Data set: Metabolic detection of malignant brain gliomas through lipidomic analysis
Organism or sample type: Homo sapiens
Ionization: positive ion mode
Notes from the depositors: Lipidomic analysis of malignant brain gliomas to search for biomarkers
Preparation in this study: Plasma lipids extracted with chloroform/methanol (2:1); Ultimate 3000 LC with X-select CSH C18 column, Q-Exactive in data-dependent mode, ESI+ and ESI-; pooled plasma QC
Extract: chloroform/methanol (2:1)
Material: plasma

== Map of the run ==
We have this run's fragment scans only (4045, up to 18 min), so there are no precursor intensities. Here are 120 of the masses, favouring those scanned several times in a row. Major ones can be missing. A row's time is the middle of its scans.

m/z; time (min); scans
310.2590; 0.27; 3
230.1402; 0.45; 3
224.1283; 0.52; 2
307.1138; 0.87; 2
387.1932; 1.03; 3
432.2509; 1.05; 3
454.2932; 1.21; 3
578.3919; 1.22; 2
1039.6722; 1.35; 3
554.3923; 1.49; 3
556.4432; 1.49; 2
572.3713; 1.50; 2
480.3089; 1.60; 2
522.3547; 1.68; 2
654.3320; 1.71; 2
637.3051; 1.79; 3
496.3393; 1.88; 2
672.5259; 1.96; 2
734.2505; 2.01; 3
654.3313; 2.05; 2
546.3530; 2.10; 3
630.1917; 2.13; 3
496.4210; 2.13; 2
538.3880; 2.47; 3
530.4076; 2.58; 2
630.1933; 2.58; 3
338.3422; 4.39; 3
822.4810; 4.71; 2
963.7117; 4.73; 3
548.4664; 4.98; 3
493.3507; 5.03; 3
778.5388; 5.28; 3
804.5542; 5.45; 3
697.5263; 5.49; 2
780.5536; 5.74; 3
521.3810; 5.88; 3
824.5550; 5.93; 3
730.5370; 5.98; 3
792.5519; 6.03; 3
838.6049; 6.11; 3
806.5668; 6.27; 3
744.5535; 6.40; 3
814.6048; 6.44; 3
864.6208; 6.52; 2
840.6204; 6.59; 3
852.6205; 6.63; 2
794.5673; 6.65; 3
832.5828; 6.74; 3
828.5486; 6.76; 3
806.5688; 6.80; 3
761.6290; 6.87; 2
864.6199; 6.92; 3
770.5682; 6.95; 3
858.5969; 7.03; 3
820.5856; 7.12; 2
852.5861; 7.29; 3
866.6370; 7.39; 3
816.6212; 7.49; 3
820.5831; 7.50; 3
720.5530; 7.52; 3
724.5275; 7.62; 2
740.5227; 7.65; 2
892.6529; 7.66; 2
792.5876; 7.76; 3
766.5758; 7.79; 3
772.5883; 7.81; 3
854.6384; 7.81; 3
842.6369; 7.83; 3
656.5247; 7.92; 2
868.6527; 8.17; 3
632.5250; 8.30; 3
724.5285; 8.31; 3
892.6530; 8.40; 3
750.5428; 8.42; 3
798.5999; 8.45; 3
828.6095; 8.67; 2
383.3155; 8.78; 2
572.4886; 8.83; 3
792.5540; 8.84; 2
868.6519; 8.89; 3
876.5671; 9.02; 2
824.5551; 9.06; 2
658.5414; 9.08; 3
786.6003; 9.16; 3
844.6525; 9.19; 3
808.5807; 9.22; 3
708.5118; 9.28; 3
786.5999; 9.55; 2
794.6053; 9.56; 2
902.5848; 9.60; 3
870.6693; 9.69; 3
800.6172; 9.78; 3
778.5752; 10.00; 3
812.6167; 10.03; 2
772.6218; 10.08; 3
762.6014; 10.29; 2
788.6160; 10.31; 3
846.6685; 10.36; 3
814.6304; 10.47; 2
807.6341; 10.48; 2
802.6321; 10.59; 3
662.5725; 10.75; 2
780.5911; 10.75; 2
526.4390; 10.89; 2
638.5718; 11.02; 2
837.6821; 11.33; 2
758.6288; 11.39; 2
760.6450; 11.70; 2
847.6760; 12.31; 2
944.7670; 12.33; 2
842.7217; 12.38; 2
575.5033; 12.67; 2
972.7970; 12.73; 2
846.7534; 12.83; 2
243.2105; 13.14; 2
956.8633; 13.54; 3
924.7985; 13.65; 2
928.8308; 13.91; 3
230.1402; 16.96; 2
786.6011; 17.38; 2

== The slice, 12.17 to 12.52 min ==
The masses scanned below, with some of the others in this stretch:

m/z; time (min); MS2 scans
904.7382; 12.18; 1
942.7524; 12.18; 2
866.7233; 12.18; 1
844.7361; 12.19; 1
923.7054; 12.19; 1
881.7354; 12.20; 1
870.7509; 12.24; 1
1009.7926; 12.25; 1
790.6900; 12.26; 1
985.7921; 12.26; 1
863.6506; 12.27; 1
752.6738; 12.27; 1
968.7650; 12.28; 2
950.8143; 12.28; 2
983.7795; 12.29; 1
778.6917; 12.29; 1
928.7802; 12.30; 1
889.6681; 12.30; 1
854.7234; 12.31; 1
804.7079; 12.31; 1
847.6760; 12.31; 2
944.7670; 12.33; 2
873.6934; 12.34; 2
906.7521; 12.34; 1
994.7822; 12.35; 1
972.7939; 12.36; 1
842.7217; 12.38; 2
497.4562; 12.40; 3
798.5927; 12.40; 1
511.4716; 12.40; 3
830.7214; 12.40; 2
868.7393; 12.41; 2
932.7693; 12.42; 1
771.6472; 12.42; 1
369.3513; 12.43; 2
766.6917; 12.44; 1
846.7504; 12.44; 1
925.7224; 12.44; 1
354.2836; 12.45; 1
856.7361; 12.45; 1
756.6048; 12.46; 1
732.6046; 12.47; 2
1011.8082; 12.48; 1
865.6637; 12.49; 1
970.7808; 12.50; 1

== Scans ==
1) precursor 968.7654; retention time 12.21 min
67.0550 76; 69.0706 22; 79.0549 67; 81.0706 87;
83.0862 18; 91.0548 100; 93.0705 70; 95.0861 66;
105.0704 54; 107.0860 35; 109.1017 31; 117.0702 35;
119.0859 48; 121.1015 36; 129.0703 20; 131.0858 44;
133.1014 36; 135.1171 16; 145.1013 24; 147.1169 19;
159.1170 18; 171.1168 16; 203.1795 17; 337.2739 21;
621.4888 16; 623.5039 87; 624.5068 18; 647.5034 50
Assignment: [M+NH4]+ of TG 60:12, C63H98O6 (rule-based lipid annotation).
Assigned peaks: 647.5034 = C43H67O4+ | 623.5039 = C41H67O4+ | 621.4888 = C41H65O4+ | 337.2739 = C21H37O3+ | 203.1795 = C15H23+ | 171.1168 = C13H15+ | 159.1170 = C12H15+ | 147.1169 = C11H15+ | 145.1013 = C11H13+ | 135.1171 = C10H15+ | 133.1014 = C10H13+ | 131.0858 = C10H11+ | 129.0703 = C10H9+ | 121.1015 = C9H13+ | 119.0859 = C9H11+ | 117.0702 = C9H9+ | 109.1017 = C8H13+ | 107.0860 = C8H11+ | 105.0704 = C8H9+ | 95.0861 = C7H11+ | 93.0705 = C7H9+ | 91.0548 = C7H7+ | 83.0862 = C6H11+ | 81.0706 = C6H9+ | 79.0549 = C6H7+ | 69.0706 = C5H9+ | 67.0550 = C5H7+

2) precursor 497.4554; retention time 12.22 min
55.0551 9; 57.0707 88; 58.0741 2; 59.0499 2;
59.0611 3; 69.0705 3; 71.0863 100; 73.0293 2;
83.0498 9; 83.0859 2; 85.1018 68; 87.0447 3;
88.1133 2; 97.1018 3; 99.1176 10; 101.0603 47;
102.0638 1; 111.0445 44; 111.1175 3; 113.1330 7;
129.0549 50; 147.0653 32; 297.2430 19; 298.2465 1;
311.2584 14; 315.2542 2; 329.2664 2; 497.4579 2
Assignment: The ion is C31H61O4+. Class: Fatty Acyls.
Assigned peaks: 497.4579 = C31H61O4+ (precursor) | 311.2584 = C19H35O3+ | 297.2430 = C18H33O3+ | 147.0653 = C6H11O4+ | 129.0549 = C6H9O3+ | 113.1330 = C8H17+ | 111.0445 = C6H7O2+ | 101.0603 = C5H9O2+ | 99.1176 = C7H15+ | 85.1018 = C6H13+ | 83.0498 = C5H7O+ | 71.0863 = C5H11+ | 57.0707 = C4H9+ | 55.0551 = C4H7+

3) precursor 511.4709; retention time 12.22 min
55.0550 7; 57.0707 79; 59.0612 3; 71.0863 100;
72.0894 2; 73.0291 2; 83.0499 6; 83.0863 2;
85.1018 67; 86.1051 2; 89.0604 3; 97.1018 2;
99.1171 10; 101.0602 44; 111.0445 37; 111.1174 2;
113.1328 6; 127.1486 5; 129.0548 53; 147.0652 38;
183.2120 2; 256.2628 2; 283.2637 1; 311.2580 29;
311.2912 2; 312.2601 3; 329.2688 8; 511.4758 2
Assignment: The ion is C32H63O4+. Class: Fatty Acyls.
Assigned peaks: 511.4758 = C32H63O4+ (precursor) | 329.2688 = C19H37O4+ | 311.2580 = C19H35O3+ | 147.0652 = C6H11O4+ | 129.0548 = C6H9O3+ | 127.1486 = C9H19+ | 113.1328 = C8H17+ | 111.0445 = C6H7O2+ | 101.0602 = C5H9O2+ | 99.1171 = C7H15+ | 85.1018 = C6H13+ | 83.0499 = C5H7O+ | 71.0863 = C5H11+ | 57.0707 = C4H9+ | 55.0550 = C4H7+

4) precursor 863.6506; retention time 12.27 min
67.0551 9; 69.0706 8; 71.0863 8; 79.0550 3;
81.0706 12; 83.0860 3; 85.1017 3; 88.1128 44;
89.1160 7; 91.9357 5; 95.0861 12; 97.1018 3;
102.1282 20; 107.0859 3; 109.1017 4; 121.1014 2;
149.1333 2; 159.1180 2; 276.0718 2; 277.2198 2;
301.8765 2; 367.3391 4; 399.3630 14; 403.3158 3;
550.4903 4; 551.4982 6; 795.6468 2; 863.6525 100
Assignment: Ion formula probably C53H92KO6+. This ion alone may not settle the call.

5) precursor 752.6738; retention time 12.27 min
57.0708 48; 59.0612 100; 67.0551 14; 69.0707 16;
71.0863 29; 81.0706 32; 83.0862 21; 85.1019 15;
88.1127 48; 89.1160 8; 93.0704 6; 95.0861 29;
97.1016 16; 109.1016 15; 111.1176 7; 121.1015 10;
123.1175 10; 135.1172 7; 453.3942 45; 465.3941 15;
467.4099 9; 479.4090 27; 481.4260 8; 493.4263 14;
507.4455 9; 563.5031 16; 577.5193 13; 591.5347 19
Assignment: The ion is C46H90NO6+. Class: Glycerolipids.
Assigned peaks: 591.5347 = C38H71O4+ | 577.5193 = C37H69O4+ | 563.5031 = C36H67O4+ | 507.4455 = C32H59O4+ | 493.4263 = C31H57O4+ | 481.4260 = C30H57O4+ | 479.4090 = C30H55O4+ | 467.4099 = C29H55O4+ | 465.3941 = C29H53O4+ | 453.3942 = C28H53O4+ | 135.1172 = C10H15+ | 123.1175 = C9H15+ | 121.1015 = C9H13+ | 111.1176 = C8H15+ | 109.1016 = C8H13+ | 97.1016 = C7H13+ | 95.0861 = C7H11+ | 93.0704 = C7H9+ | 85.1019 = C6H13+ | 83.0862 = C6H11+ | 81.0706 = C6H9+ | 71.0863 = C5H11+ | 69.0707 = C5H9+ | 67.0551 = C5H7+ | 57.0708 = C4H9+

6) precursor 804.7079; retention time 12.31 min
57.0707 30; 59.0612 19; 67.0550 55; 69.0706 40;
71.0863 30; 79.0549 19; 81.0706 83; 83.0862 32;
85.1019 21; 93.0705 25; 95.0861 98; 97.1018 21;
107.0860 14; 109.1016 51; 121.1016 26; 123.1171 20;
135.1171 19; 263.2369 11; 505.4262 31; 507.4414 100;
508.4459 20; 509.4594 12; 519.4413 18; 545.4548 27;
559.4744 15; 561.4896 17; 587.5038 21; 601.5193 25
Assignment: Lipid: TG 47:3 (C50H90O6, [M+NH4]+). Only the total of carbons and double bonds is known.
Assigned peaks: 601.5193 = C39H69O4+ | 587.5038 = C38H67O4+ | 561.4896 = C36H65O4+ | 559.4744 = C36H63O4+ | 519.4413 = C33H59O4+ | 509.4594 = C32H61O4+ | 507.4414 = C32H59O4+ | 505.4262 = C32H57O4+ | 263.2369 = C18H31O+ | 135.1171 = C10H15+ | 123.1171 = C9H15+ | 121.1016 = C9H13+ | 109.1016 = C8H13+ | 107.0860 = C8H11+ | 97.1018 = C7H13+ | 95.0861 = C7H11+ | 93.0705 = C7H9+ | 85.1019 = C6H13+ | 83.0862 = C6H11+ | 81.0706 = C6H9+ | 79.0549 = C6H7+ | 71.0863 = C5H11+ | 69.0706 = C5H9+ | 67.0550 = C5H7+ | 57.0707 = C4H9+

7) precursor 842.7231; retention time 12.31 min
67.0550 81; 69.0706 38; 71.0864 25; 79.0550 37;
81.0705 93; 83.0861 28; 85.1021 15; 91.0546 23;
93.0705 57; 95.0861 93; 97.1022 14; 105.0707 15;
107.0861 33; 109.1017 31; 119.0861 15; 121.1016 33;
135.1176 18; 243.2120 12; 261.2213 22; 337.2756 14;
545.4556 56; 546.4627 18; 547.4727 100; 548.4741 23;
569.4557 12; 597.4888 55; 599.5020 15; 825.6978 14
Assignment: Level 3: TG 50:5 | C53H92O6 | [M+NH4]+.
Assigned peaks: 825.6978 = C53H93O6+ | 597.4888 = C39H65O4+ | 569.4557 = C37H61O4+ | 547.4727 = C35H63O4+ | 545.4556 = C35H61O4+ | 337.2756 = C21H37O3+ | 261.2213 = C18H29O+ | 243.2120 = C18H27+ | 135.1176 = C10H15+ | 121.1016 = C9H13+ | 119.0861 = C9H11+ | 109.1017 = C8H13+ | 107.0861 = C8H11+ | 105.0707 = C8H9+ | 97.1022 = C7H13+ | 95.0861 = C7H11+ | 93.0705 = C7H9+ | 91.0546 = C7H7+ | 85.1021 = C6H13+ | 83.0861 = C6H11+ | 81.0705 = C6H9+ | 79.0550 = C6H7+ | 71.0864 = C5H11+ | 69.0706 = C5H9+ | 67.0550 = C5H7+

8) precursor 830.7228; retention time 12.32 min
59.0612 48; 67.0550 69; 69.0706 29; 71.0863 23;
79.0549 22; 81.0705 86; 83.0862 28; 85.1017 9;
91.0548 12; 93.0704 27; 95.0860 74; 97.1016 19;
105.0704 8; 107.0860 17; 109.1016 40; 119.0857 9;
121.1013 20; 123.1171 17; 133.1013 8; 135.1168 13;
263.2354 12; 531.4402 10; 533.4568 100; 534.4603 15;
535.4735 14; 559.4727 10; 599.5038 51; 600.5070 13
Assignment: triacylglycerol; TG 49:4; C52H92O6; [M+NH4]+.
Assigned peaks: 599.5038 = C39H67O4+ | 559.4727 = C36H63O4+ | 535.4735 = C34H63O4+ | 533.4568 = C34H61O4+ | 531.4402 = C34H59O4+ | 135.1168 = C10H15+ | 133.1013 = C10H13+ | 123.1171 = C9H15+ | 121.1013 = C9H13+ | 119.0857 = C9H11+ | 109.1016 = C8H13+ | 107.0860 = C8H11+ | 105.0704 = C8H9+ | 97.1016 = C7H13+ | 95.0860 = C7H11+ | 93.0704 = C7H9+ | 91.0548 = C7H7+ | 85.1017 = C6H13+ | 83.0862 = C6H11+ | 81.0705 = C6H9+ | 79.0549 = C6H7+ | 71.0863 = C5H11+ | 69.0706 = C5H9+ | 67.0550 = C5H7+

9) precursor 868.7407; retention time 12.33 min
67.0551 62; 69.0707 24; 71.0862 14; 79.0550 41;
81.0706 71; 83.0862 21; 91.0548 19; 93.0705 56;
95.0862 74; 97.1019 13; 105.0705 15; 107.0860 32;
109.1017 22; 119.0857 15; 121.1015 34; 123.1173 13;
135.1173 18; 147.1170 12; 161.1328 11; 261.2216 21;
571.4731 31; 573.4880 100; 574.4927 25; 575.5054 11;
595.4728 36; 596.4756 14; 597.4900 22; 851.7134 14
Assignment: Level 3: TG 52:6 | C55H94O6 | [M+NH4]+.
Assigned peaks: 851.7134 = C55H95O6+ | 597.4900 = C39H65O4+ | 595.4728 = C39H63O4+ | 575.5054 = C37H67O4+ | 573.4880 = C37H65O4+ | 571.4731 = C37H63O4+ | 261.2216 = C18H29O+ | 161.1328 = C12H17+ | 147.1170 = C11H15+ | 135.1173 = C10H15+ | 123.1173 = C9H15+ | 121.1015 = C9H13+ | 119.0857 = C9H11+ | 109.1017 = C8H13+ | 107.0860 = C8H11+ | 105.0705 = C8H9+ | 97.1019 = C7H13+ | 95.0862 = C7H11+ | 93.0705 = C7H9+ | 91.0548 = C7H7+ | 83.0862 = C6H11+ | 81.0706 = C6H9+ | 79.0550 = C6H7+ | 71.0862 = C5H11+ | 69.0707 = C5H9+ | 67.0551 = C5H7+

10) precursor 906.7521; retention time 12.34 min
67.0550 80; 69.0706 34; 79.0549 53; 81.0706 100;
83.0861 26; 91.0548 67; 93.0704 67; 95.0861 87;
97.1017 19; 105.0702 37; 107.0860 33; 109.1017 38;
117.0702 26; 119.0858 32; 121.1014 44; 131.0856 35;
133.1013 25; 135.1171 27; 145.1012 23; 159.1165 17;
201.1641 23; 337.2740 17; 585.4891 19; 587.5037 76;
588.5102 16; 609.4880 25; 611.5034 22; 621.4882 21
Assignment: [M+NH4]+ of TG 55:8, C58H96O6 (rule-based lipid annotation).
Assigned peaks: 621.4882 = C41H65O4+ | 611.5034 = C40H67O4+ | 609.4880 = C40H65O4+ | 588.5102 = C38H68O4+• | 587.5037 = C38H67O4+ | 585.4891 = C38H65O4+ | 337.2740 = C21H37O3+ | 201.1641 = C15H21+ | 159.1165 = C12H15+ | 145.1012 = C11H13+ | 135.1171 = C10H15+ | 133.1013 = C10H13+ | 131.0856 = C10H11+ | 121.1014 = C9H13+ | 119.0858 = C9H11+ | 117.0702 = C9H9+ | 109.1017 = C8H13+ | 107.0860 = C8H11+ | 105.0702 = C8H9+ | 97.1017 = C7H13+ | 95.0861 = C7H11+ | 93.0704 = C7H9+ | 91.0548 = C7H7+ | 83.0861 = C6H11+ | 81.0706 = C6H9+ | 79.0549 = C6H7+ | 69.0706 = C5H9+ | 67.0550 = C5H7+

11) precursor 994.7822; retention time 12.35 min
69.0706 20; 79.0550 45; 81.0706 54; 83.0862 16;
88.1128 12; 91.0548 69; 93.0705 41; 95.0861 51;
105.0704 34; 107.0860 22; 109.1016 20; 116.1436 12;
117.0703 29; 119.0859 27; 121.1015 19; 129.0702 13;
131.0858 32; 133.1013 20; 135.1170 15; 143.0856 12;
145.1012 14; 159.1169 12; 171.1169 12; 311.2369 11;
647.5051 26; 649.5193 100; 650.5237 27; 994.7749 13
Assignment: The ion is C65H104NO6+. Class: Glycerolipids.
Assigned peaks: 649.5193 = C43H69O4+ | 647.5051 = C43H67O4+ | 311.2369 = C22H31O+ | 171.1169 = C13H15+ | 159.1169 = C12H15+ | 145.1012 = C11H13+ | 143.0856 = C11H11+ | 135.1170 = C10H15+ | 133.1013 = C10H13+ | 131.0858 = C10H11+ | 129.0702 = C10H9+ | 121.1015 = C9H13+ | 119.0859 = C9H11+ | 117.0703 = C9H9+ | 109.1016 = C8H13+ | 107.0860 = C8H11+ | 105.0704 = C8H9+ | 95.0861 = C7H11+ | 93.0705 = C7H9+ | 91.0548 = C7H7+ | 83.0862 = C6H11+ | 81.0706 = C6H9+ | 79.0550 = C6H7+ | 69.0706 = C5H9+

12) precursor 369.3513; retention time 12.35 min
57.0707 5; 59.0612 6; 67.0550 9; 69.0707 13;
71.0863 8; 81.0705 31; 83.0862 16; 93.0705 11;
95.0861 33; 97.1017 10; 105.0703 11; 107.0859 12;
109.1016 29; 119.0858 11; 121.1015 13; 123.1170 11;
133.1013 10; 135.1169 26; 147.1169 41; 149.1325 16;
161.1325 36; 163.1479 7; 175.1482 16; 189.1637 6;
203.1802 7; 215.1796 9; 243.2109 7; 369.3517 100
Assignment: The ion is C27H45+. Class: Steroids and steroid derivatives.
Assigned peaks: 369.3517 = C27H45+ (precursor) | 243.2109 = C18H27+ | 215.1796 = C16H23+ | 203.1802 = C15H23+ | 189.1637 = C14H21+ | 175.1482 = C13H19+ | 163.1479 = C12H19+ | 161.1325 = C12H17+ | 149.1325 = C11H17+ | 147.1169 = C11H15+ | 135.1169 = C10H15+ | 133.1013 = C10H13+ | 123.1170 = C9H15+ | 121.1015 = C9H13+ | 119.0858 = C9H11+ | 109.1016 = C8H13+ | 107.0859 = C8H11+ | 105.0703 = C8H9+ | 97.1017 = C7H13+ | 95.0861 = C7H11+ | 93.0705 = C7H9+ | 83.0862 = C6H11+ | 81.0705 = C6H9+ | 71.0863 = C5H11+ | 69.0707 = C5H9+ | 67.0550 = C5H7+ | 57.0707 = C4H9+

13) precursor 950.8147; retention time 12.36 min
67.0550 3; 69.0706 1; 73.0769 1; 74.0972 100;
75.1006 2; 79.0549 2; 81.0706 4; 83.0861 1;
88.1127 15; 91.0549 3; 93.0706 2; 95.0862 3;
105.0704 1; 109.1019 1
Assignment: The ion is C61H108NO6+. Class: Glycerolipids.

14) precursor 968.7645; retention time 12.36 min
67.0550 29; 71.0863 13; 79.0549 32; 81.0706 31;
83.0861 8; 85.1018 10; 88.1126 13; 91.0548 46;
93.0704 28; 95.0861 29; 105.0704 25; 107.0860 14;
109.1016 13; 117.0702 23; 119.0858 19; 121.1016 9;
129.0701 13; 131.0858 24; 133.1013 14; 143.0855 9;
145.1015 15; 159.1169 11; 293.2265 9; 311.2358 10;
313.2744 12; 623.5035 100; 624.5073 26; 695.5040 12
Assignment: The ion is C63H102NO6+. Class: Glycerolipids.
Assigned peaks: 695.5040 = C47H67O4+ | 623.5035 = C41H67O4+ | 313.2744 = C19H37O3+ | 293.2265 = C22H29+ | 159.1169 = C12H15+ | 145.1015 = C11H13+ | 143.0855 = C11H11+ | 133.1013 = C10H13+ | 131.0858 = C10H11+ | 129.0701 = C10H9+ | 121.1016 = C9H13+ | 119.0858 = C9H11+ | 117.0702 = C9H9+ | 109.1016 = C8H13+ | 107.0860 = C8H11+ | 105.0704 = C8H9+ | 95.0861 = C7H11+ | 93.0704 = C7H9+ | 91.0548 = C7H7+ | 85.1018 = C6H13+ | 83.0861 = C6H11+ | 81.0706 = C6H9+ | 79.0549 = C6H7+ | 71.0863 = C5H11+ | 67.0550 = C5H7+

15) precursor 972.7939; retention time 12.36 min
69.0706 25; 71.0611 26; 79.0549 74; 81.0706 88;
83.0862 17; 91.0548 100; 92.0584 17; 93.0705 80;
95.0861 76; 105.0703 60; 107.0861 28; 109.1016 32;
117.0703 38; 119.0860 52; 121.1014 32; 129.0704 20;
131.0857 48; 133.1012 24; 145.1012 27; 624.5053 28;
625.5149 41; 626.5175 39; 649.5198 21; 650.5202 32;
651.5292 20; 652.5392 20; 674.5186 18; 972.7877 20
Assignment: The ion is C61H107NNaO6+. This ion alone may not settle the call.
Assigned peaks: 674.5186 = C42H69NNaO4+ | 652.5392 = C41H73NaO4+• | 651.5292 = C42H69NO4+• | 650.5202 = C42H68NO4+ | 624.5053 = C40H66NO4+ | 145.1012 = C11H13+ | 133.1012 = C10H13+ | 131.0857 = C10H11+ | 129.0704 = C10H9+ | 121.1014 = C9H13+ | 119.0860 = C9H11+ | 117.0703 = C9H9+ | 109.1016 = C8H13+ | 107.0861 = C8H11+ | 105.0703 = C8H9+ | 95.0861 = C7H11+ | 93.0705 = C7H9+ | 91.0548 = C7H7+ | 83.0862 = C6H11+ | 81.0706 = C6H9+ | 79.0549 = C6H7+ | 69.0706 = C5H9+

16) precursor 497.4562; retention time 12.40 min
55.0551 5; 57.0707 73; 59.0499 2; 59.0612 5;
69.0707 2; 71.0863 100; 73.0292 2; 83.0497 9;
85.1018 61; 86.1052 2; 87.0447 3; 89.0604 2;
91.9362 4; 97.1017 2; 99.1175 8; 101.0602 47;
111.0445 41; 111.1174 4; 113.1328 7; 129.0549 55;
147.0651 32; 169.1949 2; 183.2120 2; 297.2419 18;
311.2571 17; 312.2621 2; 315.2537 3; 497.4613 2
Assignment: The ion is C31H61O4+. Class: Fatty Acyls.
Assigned peaks: 497.4613 = C31H61O4+ (precursor) | 297.2419 = C18H33O3+ | 147.0651 = C6H11O4+ | 129.0549 = C6H9O3+ | 113.1328 = C8H17+ | 111.1174 = C8H15+ | 111.0445 = C6H7O2+ | 101.0602 = C5H9O2+ | 99.1175 = C7H15+ | 85.1018 = C6H13+ | 83.0497 = C5H7O+ | 71.0863 = C5H11+ | 57.0707 = C4H9+ | 55.0551 = C4H7+

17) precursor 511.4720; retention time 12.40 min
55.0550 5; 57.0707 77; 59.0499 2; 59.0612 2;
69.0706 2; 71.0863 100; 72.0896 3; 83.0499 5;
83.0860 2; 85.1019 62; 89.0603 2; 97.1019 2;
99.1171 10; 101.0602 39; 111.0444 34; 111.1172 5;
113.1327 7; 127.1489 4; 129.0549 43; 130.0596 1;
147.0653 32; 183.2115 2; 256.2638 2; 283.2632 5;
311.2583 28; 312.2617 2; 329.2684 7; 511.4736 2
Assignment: The ion is C32H63O4+. Class: Fatty Acyls.
Assigned peaks: 511.4736 = C32H63O4+ (precursor) | 329.2684 = C19H37O4+ | 311.2583 = C19H35O3+ | 283.2632 = C18H35O2+ | 147.0653 = C6H11O4+ | 129.0549 = C6H9O3+ | 127.1489 = C9H19+ | 113.1327 = C8H17+ | 111.1172 = C8H15+ | 111.0444 = C6H7O2+ | 101.0602 = C5H9O2+ | 99.1171 = C7H15+ | 85.1019 = C6H13+ | 83.0499 = C5H7O+ | 71.0863 = C5H11+ | 57.0707 = C4H9+ | 55.0550 = C4H7+

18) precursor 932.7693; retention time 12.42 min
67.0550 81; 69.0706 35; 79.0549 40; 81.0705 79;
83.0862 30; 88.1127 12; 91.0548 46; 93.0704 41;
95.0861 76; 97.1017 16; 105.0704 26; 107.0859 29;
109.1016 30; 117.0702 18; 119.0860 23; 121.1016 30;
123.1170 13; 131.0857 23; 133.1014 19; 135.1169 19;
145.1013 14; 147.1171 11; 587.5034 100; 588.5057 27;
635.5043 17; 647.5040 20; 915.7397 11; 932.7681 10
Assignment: The ion is C60H102NO6+. Class: Glycerolipids.
Assigned peaks: 932.7681 = C60H102NO6+ (precursor) | 647.5040 = C43H67O4+ | 635.5043 = C42H67O4+ | 587.5034 = C38H67O4+ | 147.1171 = C11H15+ | 145.1013 = C11H13+ | 135.1169 = C10H15+ | 133.1014 = C10H13+ | 131.0857 = C10H11+ | 123.1170 = C9H15+ | 121.1016 = C9H13+ | 119.0860 = C9H11+ | 117.0702 = C9H9+ | 109.1016 = C8H13+ | 107.0859 = C8H11+ | 105.0704 = C8H9+ | 97.1017 = C7H13+ | 95.0861 = C7H11+ | 93.0704 = C7H9+ | 91.0548 = C7H7+ | 83.0862 = C6H11+ | 81.0705 = C6H9+ | 79.0549 = C6H7+ | 69.0706 = C5H9+ | 67.0550 = C5H7+

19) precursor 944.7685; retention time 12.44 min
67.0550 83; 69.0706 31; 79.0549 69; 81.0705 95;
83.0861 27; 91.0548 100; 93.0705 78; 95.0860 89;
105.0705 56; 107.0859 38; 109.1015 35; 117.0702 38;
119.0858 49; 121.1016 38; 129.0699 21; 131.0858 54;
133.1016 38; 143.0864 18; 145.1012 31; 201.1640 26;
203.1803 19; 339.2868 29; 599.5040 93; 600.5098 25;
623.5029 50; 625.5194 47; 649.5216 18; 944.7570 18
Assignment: triacylglycerol; TG 58:10; C61H98O6; [M+NH4]+.
Assigned peaks: 649.5216 = C43H69O4+ | 625.5194 = C41H69O4+ | 623.5029 = C41H67O4+ | 599.5040 = C39H67O4+ | 203.1803 = C15H23+ | 201.1640 = C15H21+ | 145.1012 = C11H13+ | 143.0864 = C11H11+ | 133.1016 = C10H13+ | 131.0858 = C10H11+ | 129.0699 = C10H9+ | 121.1016 = C9H13+ | 119.0858 = C9H11+ | 117.0702 = C9H9+ | 109.1015 = C8H13+ | 107.0859 = C8H11+ | 105.0705 = C8H9+ | 95.0860 = C7H11+ | 93.0705 = C7H9+ | 91.0548 = C7H7+ | 83.0861 = C6H11+ | 81.0705 = C6H9+ | 79.0549 = C6H7+ | 69.0706 = C5H9+ | 67.0550 = C5H7+

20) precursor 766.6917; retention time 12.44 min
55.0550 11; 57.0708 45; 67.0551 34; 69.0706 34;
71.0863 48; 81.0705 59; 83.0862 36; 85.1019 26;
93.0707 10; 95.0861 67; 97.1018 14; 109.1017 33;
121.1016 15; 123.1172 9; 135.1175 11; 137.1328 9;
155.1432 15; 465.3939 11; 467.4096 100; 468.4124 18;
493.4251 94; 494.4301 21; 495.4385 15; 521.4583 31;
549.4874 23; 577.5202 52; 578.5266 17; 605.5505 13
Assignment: Lipid: TG 44:1 (C47H88O6, [M+NH4]+).
Assigned peaks: 605.5505 = C39H73O4+ | 577.5202 = C37H69O4+ | 549.4874 = C35H65O4+ | 521.4583 = C33H61O4+ | 493.4251 = C31H57O4+ | 467.4096 = C29H55O4+ | 465.3939 = C29H53O4+ | 155.1432 = C10H19O+ | 137.1328 = C10H17+ | 135.1175 = C10H15+ | 123.1172 = C9H15+ | 121.1016 = C9H13+ | 109.1017 = C8H13+ | 97.1018 = C7H13+ | 95.0861 = C7H11+ | 93.0707 = C7H9+ | 85.1019 = C6H13+ | 83.0862 = C6H11+ | 81.0705 = C6H9+ | 71.0863 = C5H11+ | 69.0706 = C5H9+ | 67.0551 = C5H7+ | 57.0708 = C4H9+ | 55.0550 = C4H7+

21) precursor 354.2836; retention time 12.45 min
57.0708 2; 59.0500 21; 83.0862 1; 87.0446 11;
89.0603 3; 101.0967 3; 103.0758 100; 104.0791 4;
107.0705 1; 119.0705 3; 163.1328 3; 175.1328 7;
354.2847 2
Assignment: Ion C17H40NO6+, likely [M+NH4]+ of C17H36O6; structure open. Class: Organooxygen compounds.
Assigned peaks: 354.2847 = C17H40NO6+ (precursor) | 175.1328 = C9H19O3+ | 103.0758 = C5H11O2+ | 87.0446 = C4H7O2+ | 59.0500 = C3H7O+
Chance of each structure for C17H36O6 [M+NH4]+: CCCCOCCOCCOCOCCOCCOCCCC 42% | none of these 58%

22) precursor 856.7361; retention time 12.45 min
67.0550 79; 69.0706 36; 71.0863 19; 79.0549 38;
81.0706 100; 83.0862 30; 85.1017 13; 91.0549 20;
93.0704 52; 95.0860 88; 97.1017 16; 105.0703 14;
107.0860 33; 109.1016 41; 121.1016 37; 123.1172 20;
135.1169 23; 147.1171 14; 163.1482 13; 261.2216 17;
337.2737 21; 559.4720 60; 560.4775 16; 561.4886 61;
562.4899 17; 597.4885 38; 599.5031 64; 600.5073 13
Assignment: triacylglycerol; TG 51:5; C54H94O6; [M+NH4]+. Sum composition; the individual chains are not resolved.
Assigned peaks: 599.5031 = C39H67O4+ | 597.4885 = C39H65O4+ | 561.4886 = C36H65O4+ | 559.4720 = C36H63O4+ | 337.2737 = C21H37O3+ | 261.2216 = C18H29O+ | 163.1482 = C12H19+ | 147.1171 = C11H15+ | 135.1169 = C10H15+ | 123.1172 = C9H15+ | 121.1016 = C9H13+ | 109.1016 = C8H13+ | 107.0860 = C8H11+ | 105.0703 = C8H9+ | 97.1017 = C7H13+ | 95.0860 = C7H11+ | 93.0704 = C7H9+ | 91.0549 = C7H7+ | 85.1017 = C6H13+ | 83.0862 = C6H11+ | 81.0706 = C6H9+ | 79.0549 = C6H7+ | 71.0863 = C5H11+ | 69.0706 = C5H9+ | 67.0550 = C5H7+

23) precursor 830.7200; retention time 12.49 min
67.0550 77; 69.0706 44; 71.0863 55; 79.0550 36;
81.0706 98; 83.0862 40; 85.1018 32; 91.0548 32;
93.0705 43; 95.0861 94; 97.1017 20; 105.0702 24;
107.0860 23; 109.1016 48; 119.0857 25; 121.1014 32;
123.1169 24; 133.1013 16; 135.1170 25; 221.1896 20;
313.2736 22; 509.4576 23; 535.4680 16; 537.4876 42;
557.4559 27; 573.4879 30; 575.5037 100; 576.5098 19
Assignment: Lipid: TG 49:4 (C52H92O6, [M+NH4]+).
Assigned peaks: 575.5037 = C37H67O4+ | 573.4879 = C37H65O4+ | 557.4559 = C36H61O4+ | 537.4876 = C34H65O4+ | 509.4576 = C32H61O4+ | 313.2736 = C19H37O3+ | 221.1896 = C15H25O+ | 135.1170 = C10H15+ | 133.1013 = C10H13+ | 123.1169 = C9H15+ | 121.1014 = C9H13+ | 119.0857 = C9H11+ | 109.1016 = C8H13+ | 107.0860 = C8H11+ | 105.0702 = C8H9+ | 97.1017 = C7H13+ | 95.0861 = C7H11+ | 93.0705 = C7H9+ | 91.0548 = C7H7+ | 85.1018 = C6H13+ | 83.0862 = C6H11+ | 81.0706 = C6H9+ | 79.0550 = C6H7+ | 71.0863 = C5H11+ | 69.0706 = C5H9+ | 67.0550 = C5H7+

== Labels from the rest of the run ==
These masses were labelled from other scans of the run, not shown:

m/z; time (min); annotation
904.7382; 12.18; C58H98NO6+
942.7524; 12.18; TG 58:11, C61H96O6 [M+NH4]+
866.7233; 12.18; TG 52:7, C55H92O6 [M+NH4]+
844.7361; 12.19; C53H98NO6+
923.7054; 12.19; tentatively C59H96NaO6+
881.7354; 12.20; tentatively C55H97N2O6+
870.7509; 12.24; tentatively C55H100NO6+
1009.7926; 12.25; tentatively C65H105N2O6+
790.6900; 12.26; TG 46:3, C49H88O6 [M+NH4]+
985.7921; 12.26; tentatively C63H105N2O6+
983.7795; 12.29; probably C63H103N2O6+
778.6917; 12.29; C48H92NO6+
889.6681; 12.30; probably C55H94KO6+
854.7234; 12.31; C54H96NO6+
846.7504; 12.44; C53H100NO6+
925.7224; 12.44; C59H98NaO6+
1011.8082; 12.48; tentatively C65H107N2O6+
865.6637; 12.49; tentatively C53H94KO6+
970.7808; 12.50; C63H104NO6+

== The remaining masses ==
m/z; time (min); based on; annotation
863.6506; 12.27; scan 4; tentatively C53H92KO6+
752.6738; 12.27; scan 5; C46H90NO6+
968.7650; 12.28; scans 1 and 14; TG 60:12, C63H98O6 [M+NH4]+
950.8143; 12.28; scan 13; C61H108NO6+
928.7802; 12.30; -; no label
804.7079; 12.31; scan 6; TG 47:3, C50H90O6 [M+NH4]+
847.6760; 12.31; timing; probably [M+Na]+ of the molecule that gives 842.7217 (TG 50:5)
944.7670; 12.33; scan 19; TG 58:10, C61H98O6 [M+NH4]+
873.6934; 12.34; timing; probably [M+Na]+ of the molecule that gives 868.7393 (TG 52:6)
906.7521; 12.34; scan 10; TG 55:8, C58H96O6 [M+NH4]+
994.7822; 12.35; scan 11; C65H104NO6+
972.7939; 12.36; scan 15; probably C61H107NNaO6+
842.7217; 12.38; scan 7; TG 50:5, C53H92O6 [M+NH4]+
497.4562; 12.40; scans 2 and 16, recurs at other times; C31H61O4+ (perhaps background, or a peak's tail)
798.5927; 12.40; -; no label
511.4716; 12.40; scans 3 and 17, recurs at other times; C32H63O4+ (perhaps background, or a peak's tail)
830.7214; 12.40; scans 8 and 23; TG 49:4, C52H92O6 [M+NH4]+
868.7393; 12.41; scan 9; TG 52:6, C55H94O6 [M+NH4]+
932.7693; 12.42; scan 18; C60H102NO6+
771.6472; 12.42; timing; probably [M+Na]+ of the molecule that gives 766.6917 (TG 44:1)
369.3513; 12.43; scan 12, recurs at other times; C27H45+ (perhaps background, or a peak's tail)
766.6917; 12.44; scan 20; TG 44:1, C47H88O6 [M+NH4]+
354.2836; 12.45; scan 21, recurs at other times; probably C17H36O6 [M+NH4]+ (perhaps background, or a peak's tail)
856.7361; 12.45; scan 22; TG 51:5, C54H94O6 [M+NH4]+
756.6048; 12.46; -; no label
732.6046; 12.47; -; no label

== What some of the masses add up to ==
- At 12.38 min, 2 masses probably come from one molecule, TG 50:5 (C53H92O6): 842.7217 [M+NH4]+ and 847.6760 [M+Na]+.
- At 12.41 min, 2 masses probably come from one molecule, TG 52:6 (C55H94O6): 868.7393 [M+NH4]+ and 873.6934 [M+Na]+.
- At 12.44 min, 2 masses probably come from one molecule, TG 44:1 (C47H88O6): 766.6917 [M+NH4]+ and 771.6472 [M+Na]+.